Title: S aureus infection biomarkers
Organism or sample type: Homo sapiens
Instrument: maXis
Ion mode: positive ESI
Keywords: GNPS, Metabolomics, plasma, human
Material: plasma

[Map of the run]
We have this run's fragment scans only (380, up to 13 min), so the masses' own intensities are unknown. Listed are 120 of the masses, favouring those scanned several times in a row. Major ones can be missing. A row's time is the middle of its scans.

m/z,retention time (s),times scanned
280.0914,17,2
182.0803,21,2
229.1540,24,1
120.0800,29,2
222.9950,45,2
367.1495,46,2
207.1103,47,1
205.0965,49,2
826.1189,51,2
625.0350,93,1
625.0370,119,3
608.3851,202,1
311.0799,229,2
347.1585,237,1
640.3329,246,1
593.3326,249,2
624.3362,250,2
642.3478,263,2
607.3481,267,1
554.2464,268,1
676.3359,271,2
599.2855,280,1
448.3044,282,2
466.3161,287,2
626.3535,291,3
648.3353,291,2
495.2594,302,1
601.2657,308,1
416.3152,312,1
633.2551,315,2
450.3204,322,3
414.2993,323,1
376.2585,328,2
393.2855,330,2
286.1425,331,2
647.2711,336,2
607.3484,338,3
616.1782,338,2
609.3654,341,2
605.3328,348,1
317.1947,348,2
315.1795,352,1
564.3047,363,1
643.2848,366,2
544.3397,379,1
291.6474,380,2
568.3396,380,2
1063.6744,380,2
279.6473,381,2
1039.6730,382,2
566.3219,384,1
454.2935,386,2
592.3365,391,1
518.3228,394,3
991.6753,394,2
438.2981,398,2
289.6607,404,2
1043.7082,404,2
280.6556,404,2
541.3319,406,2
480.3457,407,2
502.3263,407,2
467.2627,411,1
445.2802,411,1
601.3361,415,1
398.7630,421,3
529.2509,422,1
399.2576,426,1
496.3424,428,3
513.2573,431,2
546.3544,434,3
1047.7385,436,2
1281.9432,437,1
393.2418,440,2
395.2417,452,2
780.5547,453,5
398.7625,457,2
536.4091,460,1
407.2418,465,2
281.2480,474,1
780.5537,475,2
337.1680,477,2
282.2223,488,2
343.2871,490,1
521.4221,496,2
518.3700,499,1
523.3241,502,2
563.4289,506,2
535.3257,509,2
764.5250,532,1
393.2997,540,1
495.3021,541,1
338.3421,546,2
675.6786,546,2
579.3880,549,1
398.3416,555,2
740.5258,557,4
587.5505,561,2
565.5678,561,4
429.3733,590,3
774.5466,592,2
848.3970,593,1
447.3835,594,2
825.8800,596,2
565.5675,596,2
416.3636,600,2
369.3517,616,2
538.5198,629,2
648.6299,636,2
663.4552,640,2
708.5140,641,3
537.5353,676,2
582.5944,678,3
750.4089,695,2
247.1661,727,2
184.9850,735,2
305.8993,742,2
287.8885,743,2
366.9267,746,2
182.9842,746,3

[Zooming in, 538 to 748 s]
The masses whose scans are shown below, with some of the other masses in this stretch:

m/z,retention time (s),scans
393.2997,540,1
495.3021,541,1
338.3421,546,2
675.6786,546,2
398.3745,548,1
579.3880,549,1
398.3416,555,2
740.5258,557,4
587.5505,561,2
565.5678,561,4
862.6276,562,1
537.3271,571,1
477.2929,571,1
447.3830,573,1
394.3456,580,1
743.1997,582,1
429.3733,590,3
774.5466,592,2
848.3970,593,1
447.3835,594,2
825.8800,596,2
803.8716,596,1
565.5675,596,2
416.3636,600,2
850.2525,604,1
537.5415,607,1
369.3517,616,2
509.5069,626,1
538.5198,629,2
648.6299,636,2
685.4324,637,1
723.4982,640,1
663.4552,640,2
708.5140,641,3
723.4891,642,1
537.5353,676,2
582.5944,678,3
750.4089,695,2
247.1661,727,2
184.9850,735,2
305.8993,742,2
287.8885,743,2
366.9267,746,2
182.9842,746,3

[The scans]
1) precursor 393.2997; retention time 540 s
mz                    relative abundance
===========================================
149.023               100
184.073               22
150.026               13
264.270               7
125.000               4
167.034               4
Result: Ion C22H42NaO4+, likely [M+Na]+ of C22H42O4; structure open.

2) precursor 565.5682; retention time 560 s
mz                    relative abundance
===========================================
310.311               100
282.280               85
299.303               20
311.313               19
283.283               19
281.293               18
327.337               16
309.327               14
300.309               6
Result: [M+H]+ of C36H72N2O2; probably N-[2-(hexadecanoylamino)ethyl]octadecanamide, CCCCCCCCCCCCCCCCCC(=O)NCCNC(=O)CCCCCCCCCCCCCCC or a near isomer. Estimated probability 0.73. Class: Fatty Acyls.
Peaks: m/z 281.293 C18H37N2+ | m/z 282.280 C18H36NO+ | m/z 299.303 C18H39N2O+ | m/z 309.327 C20H41N2+ | m/z 310.311 C20H40NO+ | m/z 327.337 C20H43N2O+

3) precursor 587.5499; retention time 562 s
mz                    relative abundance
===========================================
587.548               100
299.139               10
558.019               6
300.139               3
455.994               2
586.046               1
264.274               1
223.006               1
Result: Elutes with scan 2, and the two masses fit one molecule, C36H72N2O2, as [M+H]+ there and [M+Na]+ here. So this ion is probably C36H72N2NaO2+.

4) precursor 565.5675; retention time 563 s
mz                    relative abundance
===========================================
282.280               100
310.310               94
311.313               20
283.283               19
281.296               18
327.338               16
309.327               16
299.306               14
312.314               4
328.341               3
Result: [M+H]+ of C36H72N2O2; probably N-[2-(hexadecanoylamino)ethyl]octadecanamide, CCCCCCCCCCCCCCCCCC(=O)NCCNC(=O)CCCCCCCCCCCCCCC or a near isomer. Estimated probability 0.73. Class: Fatty Acyls.
Peaks: m/z 281.296 C18H37N2+ | m/z 282.280 C18H36NO+ | m/z 299.306 C18H39N2O+ | m/z 309.327 C20H41N2+ | m/z 310.310 C20H40NO+ | m/z 327.338 C20H43N2O+

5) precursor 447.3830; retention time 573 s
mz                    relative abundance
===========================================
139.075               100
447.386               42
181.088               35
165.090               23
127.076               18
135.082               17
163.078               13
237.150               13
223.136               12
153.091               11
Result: Ion C29H51O3+, likely [M+H]+ of C29H50O3; structure open. Estimated probability 0.89.
Chance of each structure for C29H50O3 [M+H]+: CC1=C(C)C(=O)C2(CCC(C)CCCC(C)CCCC(C)CCCC(C)C)OC2(C)C1=O, p=0.18 | CC1=C(C)C2=C(CCC(C)(CCCC(C)CCCC(C)CCCC(C)C)O2)C(C)(O)C1=O, p=0.12 | CC1=C(C)C(C)(O)C(=O)C2=C1OC(C)(CCCC(C)CCCC(C)CCCC(C)C)CC2, p=0.07 | other, p=0.63
Peaks: m/z 127.076 C7H11O2+ | m/z 135.082 C9H11O+ | m/z 139.075 C8H11O2+ | m/z 153.091 C9H13O2+ | m/z 165.090 C10H13O2+ | m/z 237.150 C14H21O3+ | m/z 447.386 precursor

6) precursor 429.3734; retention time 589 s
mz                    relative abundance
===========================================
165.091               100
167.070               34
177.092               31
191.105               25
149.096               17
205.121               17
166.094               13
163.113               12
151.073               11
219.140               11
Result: Ion formula probably C29H49O2+. Estimated probability 0.58.
Peaks: m/z 149.096 C10H13O+ | m/z 151.073 C9H11O2+ | m/z 163.113 C11H15O+ | m/z 165.091 C10H13O2+ | m/z 177.092 C11H13O2+ | m/z 191.105 C12H15O2+ | m/z 205.121 C13H17O2+

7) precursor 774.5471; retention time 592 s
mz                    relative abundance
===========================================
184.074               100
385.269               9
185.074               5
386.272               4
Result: Ion formula probably C45H77NO7P+. Estimated probability 0.80. Class: Glycerophospholipids.

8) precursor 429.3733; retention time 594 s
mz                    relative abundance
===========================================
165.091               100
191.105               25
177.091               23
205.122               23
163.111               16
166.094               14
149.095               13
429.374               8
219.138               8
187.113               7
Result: Ion C29H49O2+, likely [M+H]+ of C29H48O2; structure open. Estimated probability 0.72. Class: Prenol lipids.
Peaks: m/z 149.095 C10H13O+ | m/z 163.111 C11H15O+ | m/z 165.091 C10H13O2+ | m/z 177.091 C11H13O2+ | m/z 187.113 C13H15O+ | m/z 191.105 C12H15O2+ | m/z 205.122 C13H17O2+ | m/z 219.138 C14H19O2+ | m/z 429.374 precursor

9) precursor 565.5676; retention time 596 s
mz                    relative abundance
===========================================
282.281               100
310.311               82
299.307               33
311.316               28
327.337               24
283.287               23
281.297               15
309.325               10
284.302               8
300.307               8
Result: [M+H]+ of C36H72N2O2; probably N-[2-(hexadecanoylamino)ethyl]octadecanamide, CCCCCCCCCCCCCCCCCC(=O)NCCNC(=O)CCCCCCCCCCCCCCC or a near isomer. Estimated probability 0.73. Class: Fatty Acyls.
Peaks: m/z 281.297 C18H37N2+ | m/z 282.281 C18H36NO+ | m/z 299.307 C18H39N2O+ | m/z 309.325 C20H41N2+ | m/z 310.311 C20H40NO+ | m/z 327.337 C20H43N2O+

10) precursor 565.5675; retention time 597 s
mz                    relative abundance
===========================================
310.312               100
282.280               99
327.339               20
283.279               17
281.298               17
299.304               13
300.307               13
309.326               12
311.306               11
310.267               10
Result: [M+H]+ of C36H72N2O2; probably N-[2-(hexadecanoylamino)ethyl]octadecanamide, CCCCCCCCCCCCCCCCCC(=O)NCCNC(=O)CCCCCCCCCCCCCCC or a near isomer. Estimated probability 0.73. Class: Fatty Acyls.
Peaks: m/z 281.298 C18H37N2+ | m/z 282.280 C18H36NO+ | m/z 299.304 C18H39N2O+ | m/z 309.326 C20H41N2+ | m/z 310.312 C20H40NO+ | m/z 311.306 C19H39N2O+ | m/z 327.339 C20H43N2O+

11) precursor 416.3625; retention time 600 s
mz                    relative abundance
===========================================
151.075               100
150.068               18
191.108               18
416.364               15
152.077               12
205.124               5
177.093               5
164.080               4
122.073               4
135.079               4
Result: Formula candidates: C26H46N3O+ 0.18.

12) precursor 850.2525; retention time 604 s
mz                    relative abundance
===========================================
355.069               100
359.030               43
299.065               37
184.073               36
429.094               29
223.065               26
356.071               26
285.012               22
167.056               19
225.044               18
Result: Reads as siloxane background ion. Estimated probability 0.95.

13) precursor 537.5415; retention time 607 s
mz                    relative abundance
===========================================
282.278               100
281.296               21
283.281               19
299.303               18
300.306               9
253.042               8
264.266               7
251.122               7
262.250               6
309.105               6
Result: [M+H]+ of C34H68N2O2; a weak lead is N-[2-(hexadecanoylamino)ethyl]hexadecanamide, CCCCCCCCCCCCCCCC(=O)NCCNC(=O)CCCCCCCCCCCCCCC or something close to it. Estimated probability 0.67. Class: Fatty Acyls.
Peaks: m/z 262.250 C18H32N+ | m/z 264.266 C18H34N+ | m/z 281.296 C18H37N2+ | m/z 282.278 C18H36NO+ | m/z 299.303 C18H39N2O+

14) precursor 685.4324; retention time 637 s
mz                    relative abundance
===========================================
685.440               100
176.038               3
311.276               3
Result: [M+Na]+ of C42H63O4P, probably Tris(2,4-di-tert-butylphenyl)phosphate, CC(C)(C)c1ccc(OP(=O)(Oc2ccc(C(C)(C)C)cc2C(C)(C)C)Oc2ccc(C(C)(C)C)cc2C(C)(C)C)c(C(C)(C)C)c1. Estimated probability 0.78. Class: Organic phosphoric acids and derivatives. This ion alone may not settle the call.
Peaks: m/z 311.276 C23H35+ | m/z 685.440 precursor

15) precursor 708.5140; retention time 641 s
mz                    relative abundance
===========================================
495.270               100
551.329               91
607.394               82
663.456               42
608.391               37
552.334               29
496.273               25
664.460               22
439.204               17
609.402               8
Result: Mass differences fit C2H7N to 663.456. Formula candidates: C37H75NO9P+ 0.20.

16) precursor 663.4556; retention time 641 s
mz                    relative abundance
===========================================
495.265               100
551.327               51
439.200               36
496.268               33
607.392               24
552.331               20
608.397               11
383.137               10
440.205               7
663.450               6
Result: Elutes with scan 14, and the two masses fit one molecule, C42H63O4P, as [M+Na]+ there and [M+H]+ here. Neutral formula C42H63O4P ([M+H]+); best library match Tris(2,4-di-tert-butylphenyl)phosphate, SMILES CC(C)(C)c1ccc(OP(=O)(Oc2ccc(C(C)(C)C)cc2C(C)(C)C)Oc2ccc(C(C)(C)C)cc2C(C)(C)C)c(C(C)(C)C)c1. Compound class: Organic acids and derivatives / Organic phosphoric acids and derivatives.
Peaks: m/z 383.137 C22H24O4P+ | m/z 439.200 C26H32O4P+ | m/z 495.265 C30H40O4P+ | m/z 551.327 C34H48O4P+ | m/z 607.392 C38H56O4P+ (C4H8 lost) | m/z 663.450 precursor

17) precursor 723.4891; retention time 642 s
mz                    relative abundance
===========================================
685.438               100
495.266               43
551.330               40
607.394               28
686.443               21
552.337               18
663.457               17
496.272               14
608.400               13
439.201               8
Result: Ion formula probably C39H73NaO8P+. This ion alone may not settle the call. Much of the strong signal is not assigned to this ion.

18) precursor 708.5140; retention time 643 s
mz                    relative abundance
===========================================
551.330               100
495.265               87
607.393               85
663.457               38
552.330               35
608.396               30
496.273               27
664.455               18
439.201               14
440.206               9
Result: Mass differences fit C2H7N to 663.457. Formula candidates: C37H75NO9P+ 0.17.

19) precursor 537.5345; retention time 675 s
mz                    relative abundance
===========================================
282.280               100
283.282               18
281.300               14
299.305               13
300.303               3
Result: [M+H]+ of C34H68N2O2; a weak lead is N-[2-(hexadecanoylamino)ethyl]hexadecanamide, CCCCCCCCCCCCCCCC(=O)NCCNC(=O)CCCCCCCCCCCCCCC or something close to it. Estimated probability 0.68. Class: Fatty Acyls.
Peaks: m/z 282.280 C18H36NO+ | m/z 299.305 C18H39N2O+

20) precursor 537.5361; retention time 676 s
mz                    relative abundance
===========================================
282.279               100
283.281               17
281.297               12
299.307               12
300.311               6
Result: [M+H]+ of C34H68N2O2; a weak lead is N-[2-(hexadecanoylamino)ethyl]hexadecanamide, CCCCCCCCCCCCCCCC(=O)NCCNC(=O)CCCCCCCCCCCCCCC or something close to it. Estimated probability 0.68. Class: Fatty Acyls.
Peaks: m/z 281.297 C18H37N2+ | m/z 282.279 C18H36NO+ | m/z 299.307 C18H39N2O+

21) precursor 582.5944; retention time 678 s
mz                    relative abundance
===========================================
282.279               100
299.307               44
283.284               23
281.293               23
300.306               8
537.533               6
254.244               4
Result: [M+NH4]+ of C36H72N2O2; probably N-[2-(hexadecanoylamino)ethyl]octadecanamide, CCCCCCCCCCCCCCCCCC(=O)NCCNC(=O)CCCCCCCCCCCCCCC or a near isomer. Estimated probability 0.71.
Peaks: m/z 281.293 C18H37N2+ | m/z 282.279 C18H36NO+ | m/z 299.307 C18H39N2O+ | m/z 537.533 C34H69N2O2+ (C2H7N lost)

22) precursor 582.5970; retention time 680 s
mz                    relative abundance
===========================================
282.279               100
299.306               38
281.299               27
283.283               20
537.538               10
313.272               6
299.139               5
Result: [M+NH4]+ of C36H72N2O2; probably N-[2-(hexadecanoylamino)ethyl]octadecanamide, CCCCCCCCCCCCCCCCCC(=O)NCCNC(=O)CCCCCCCCCCCCCCC or a near isomer. Estimated probability 0.71.
Peaks: m/z 282.279 C18H36NO+ | m/z 299.306 C18H39N2O+ | m/z 537.538 C34H69N2O2+ (C2H7N lost)

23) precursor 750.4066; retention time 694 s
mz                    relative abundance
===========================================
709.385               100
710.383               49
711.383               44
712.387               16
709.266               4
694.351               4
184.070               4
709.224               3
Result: Formula candidates: C39H60NO13+ 0.13.

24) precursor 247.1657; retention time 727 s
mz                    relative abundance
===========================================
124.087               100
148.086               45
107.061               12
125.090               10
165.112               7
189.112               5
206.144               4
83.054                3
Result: Ion formula probably C12H19N6+. Estimated probability 0.74.
Peaks: m/z 107.061 C6H7N2+ | m/z 124.087 C6H10N3+ | m/z 148.086 C8H10N3+ (C4H9N3 lost) | m/z 165.112 C8H13N4+ (C4H6N2 lost) | m/z 189.112 C10H13N4+ (C2H6N2 lost)

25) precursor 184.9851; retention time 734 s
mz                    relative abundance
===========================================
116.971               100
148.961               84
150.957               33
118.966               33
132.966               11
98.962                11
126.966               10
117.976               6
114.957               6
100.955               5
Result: Reads as inorganic or metal-containing ion. Estimated probability 0.80.

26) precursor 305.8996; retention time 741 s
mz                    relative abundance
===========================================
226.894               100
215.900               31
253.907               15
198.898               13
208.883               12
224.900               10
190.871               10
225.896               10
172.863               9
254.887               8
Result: Reads as inorganic or metal-containing ion. Estimated probability 0.80.

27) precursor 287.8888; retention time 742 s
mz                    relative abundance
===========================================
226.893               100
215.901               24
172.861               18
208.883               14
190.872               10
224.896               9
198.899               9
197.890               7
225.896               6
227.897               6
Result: Reads as inorganic or metal-containing ion. Estimated probability 0.80.

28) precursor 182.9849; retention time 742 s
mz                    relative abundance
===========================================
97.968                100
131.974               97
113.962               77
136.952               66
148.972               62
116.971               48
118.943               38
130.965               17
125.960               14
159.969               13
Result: Reads as inorganic or metal-containing ion. Estimated probability 0.80.

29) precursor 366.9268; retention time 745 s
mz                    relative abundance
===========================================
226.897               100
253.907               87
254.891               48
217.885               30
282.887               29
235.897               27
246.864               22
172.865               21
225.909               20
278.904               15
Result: Reads as inorganic or metal-containing ion. Estimated probability 0.80.

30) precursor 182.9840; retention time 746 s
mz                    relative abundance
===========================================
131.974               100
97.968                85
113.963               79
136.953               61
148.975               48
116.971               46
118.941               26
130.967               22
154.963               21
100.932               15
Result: Reads as inorganic or metal-containing ion. Estimated probability 0.80.

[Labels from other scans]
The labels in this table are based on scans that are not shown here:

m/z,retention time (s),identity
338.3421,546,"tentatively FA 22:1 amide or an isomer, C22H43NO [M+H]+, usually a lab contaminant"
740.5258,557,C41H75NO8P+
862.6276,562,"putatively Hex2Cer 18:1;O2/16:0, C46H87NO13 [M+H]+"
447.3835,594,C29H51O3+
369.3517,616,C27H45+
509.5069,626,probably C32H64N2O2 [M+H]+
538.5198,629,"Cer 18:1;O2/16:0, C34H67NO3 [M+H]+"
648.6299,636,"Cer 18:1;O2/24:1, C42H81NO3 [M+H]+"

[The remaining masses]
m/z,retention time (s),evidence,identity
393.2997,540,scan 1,probably C22H42O4 [M+Na]+
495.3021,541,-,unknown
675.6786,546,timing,"probably [2M+H]+ of the molecule that gives 338.3421 (tentatively FA 22:1 amide or an isomer), usually a lab contaminant"
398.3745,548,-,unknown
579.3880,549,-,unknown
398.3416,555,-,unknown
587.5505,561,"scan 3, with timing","probably [M+Na]+ of the molecule that gives 565.5678 (likely N-[2-(hexadecanoylamino)ethyl]octadecanamide or an isomer), usually a lab contaminant"
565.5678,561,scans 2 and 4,"likely N-[2-(hexadecanoylamino)ethyl]octadecanamide or an isomer, C36H72N2O2 [M+H]+, usually a lab contaminant"
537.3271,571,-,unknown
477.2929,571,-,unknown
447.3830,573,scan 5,probably C29H50O3 [M+H]+
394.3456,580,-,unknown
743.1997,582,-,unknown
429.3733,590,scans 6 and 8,probably C29H48O2 [M+H]+
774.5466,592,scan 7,tentatively C45H77NO7P+
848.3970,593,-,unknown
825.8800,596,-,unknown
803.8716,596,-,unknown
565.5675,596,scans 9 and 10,"likely N-[2-(hexadecanoylamino)ethyl]octadecanamide or an isomer, C36H72N2O2 [M+H]+, usually a lab contaminant"
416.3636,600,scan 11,unknown
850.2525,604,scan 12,probably a siloxane background ion
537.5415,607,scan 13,"tentatively N-[2-(hexadecanoylamino)ethyl]hexadecanamide or an isomer, C34H68N2O2 [M+H]+, usually a lab contaminant"
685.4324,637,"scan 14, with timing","probably [M+Na]+ of the molecule that gives 663.4552 (putatively Tris(2,4-di-tert-butylphenyl)phosphate), usually a lab contaminant"
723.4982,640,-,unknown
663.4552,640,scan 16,"putatively Tris(2,4-di-tert-butylphenyl)phosphate, C42H63O4P [M+H]+, usually a lab contaminant"
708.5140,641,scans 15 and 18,unknown
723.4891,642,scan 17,tentatively C39H73NaO8P+ (the spectrum may be mixed)
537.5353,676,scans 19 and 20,"tentatively N-[2-(hexadecanoylamino)ethyl]hexadecanamide or an isomer, C34H68N2O2 [M+H]+, usually a lab contaminant"
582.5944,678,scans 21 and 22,"likely N-[2-(hexadecanoylamino)ethyl]octadecanamide or an isomer, C36H72N2O2 [M+NH4]+, usually a lab contaminant"
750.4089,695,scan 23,unknown
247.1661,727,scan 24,tentatively C12H19N6+
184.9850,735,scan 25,probably an inorganic or metal-containing ion
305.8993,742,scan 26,probably an inorganic or metal-containing ion
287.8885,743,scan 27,probably an inorganic or metal-containing ion
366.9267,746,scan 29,probably an inorganic or metal-containing ion
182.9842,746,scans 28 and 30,probably an inorganic or metal-containing ion

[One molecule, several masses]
- At 546 s, 2 masses probably come from one molecule, tentatively FA 22:1 amide or an isomer (C22H43NO), usually a lab contaminant: 338.3421 [M+H]+ and 675.6786 [2M+H]+.
- At 561 s, 2 masses probably come from one molecule, likely N-[2-(hexadecanoylamino)ethyl]octadecanamide or an isomer (C36H72N2O2), usually a lab contaminant: 565.5678 [M+H]+ and 587.5505 [M+Na]+.
- At 640 s, 2 masses probably come from one molecule, putatively Tris(2,4-di-tert-butylphenyl)phosphate (C42H63O4P), usually a lab contaminant: 663.4552 [M+H]+ and 685.4324 [M+Na]+.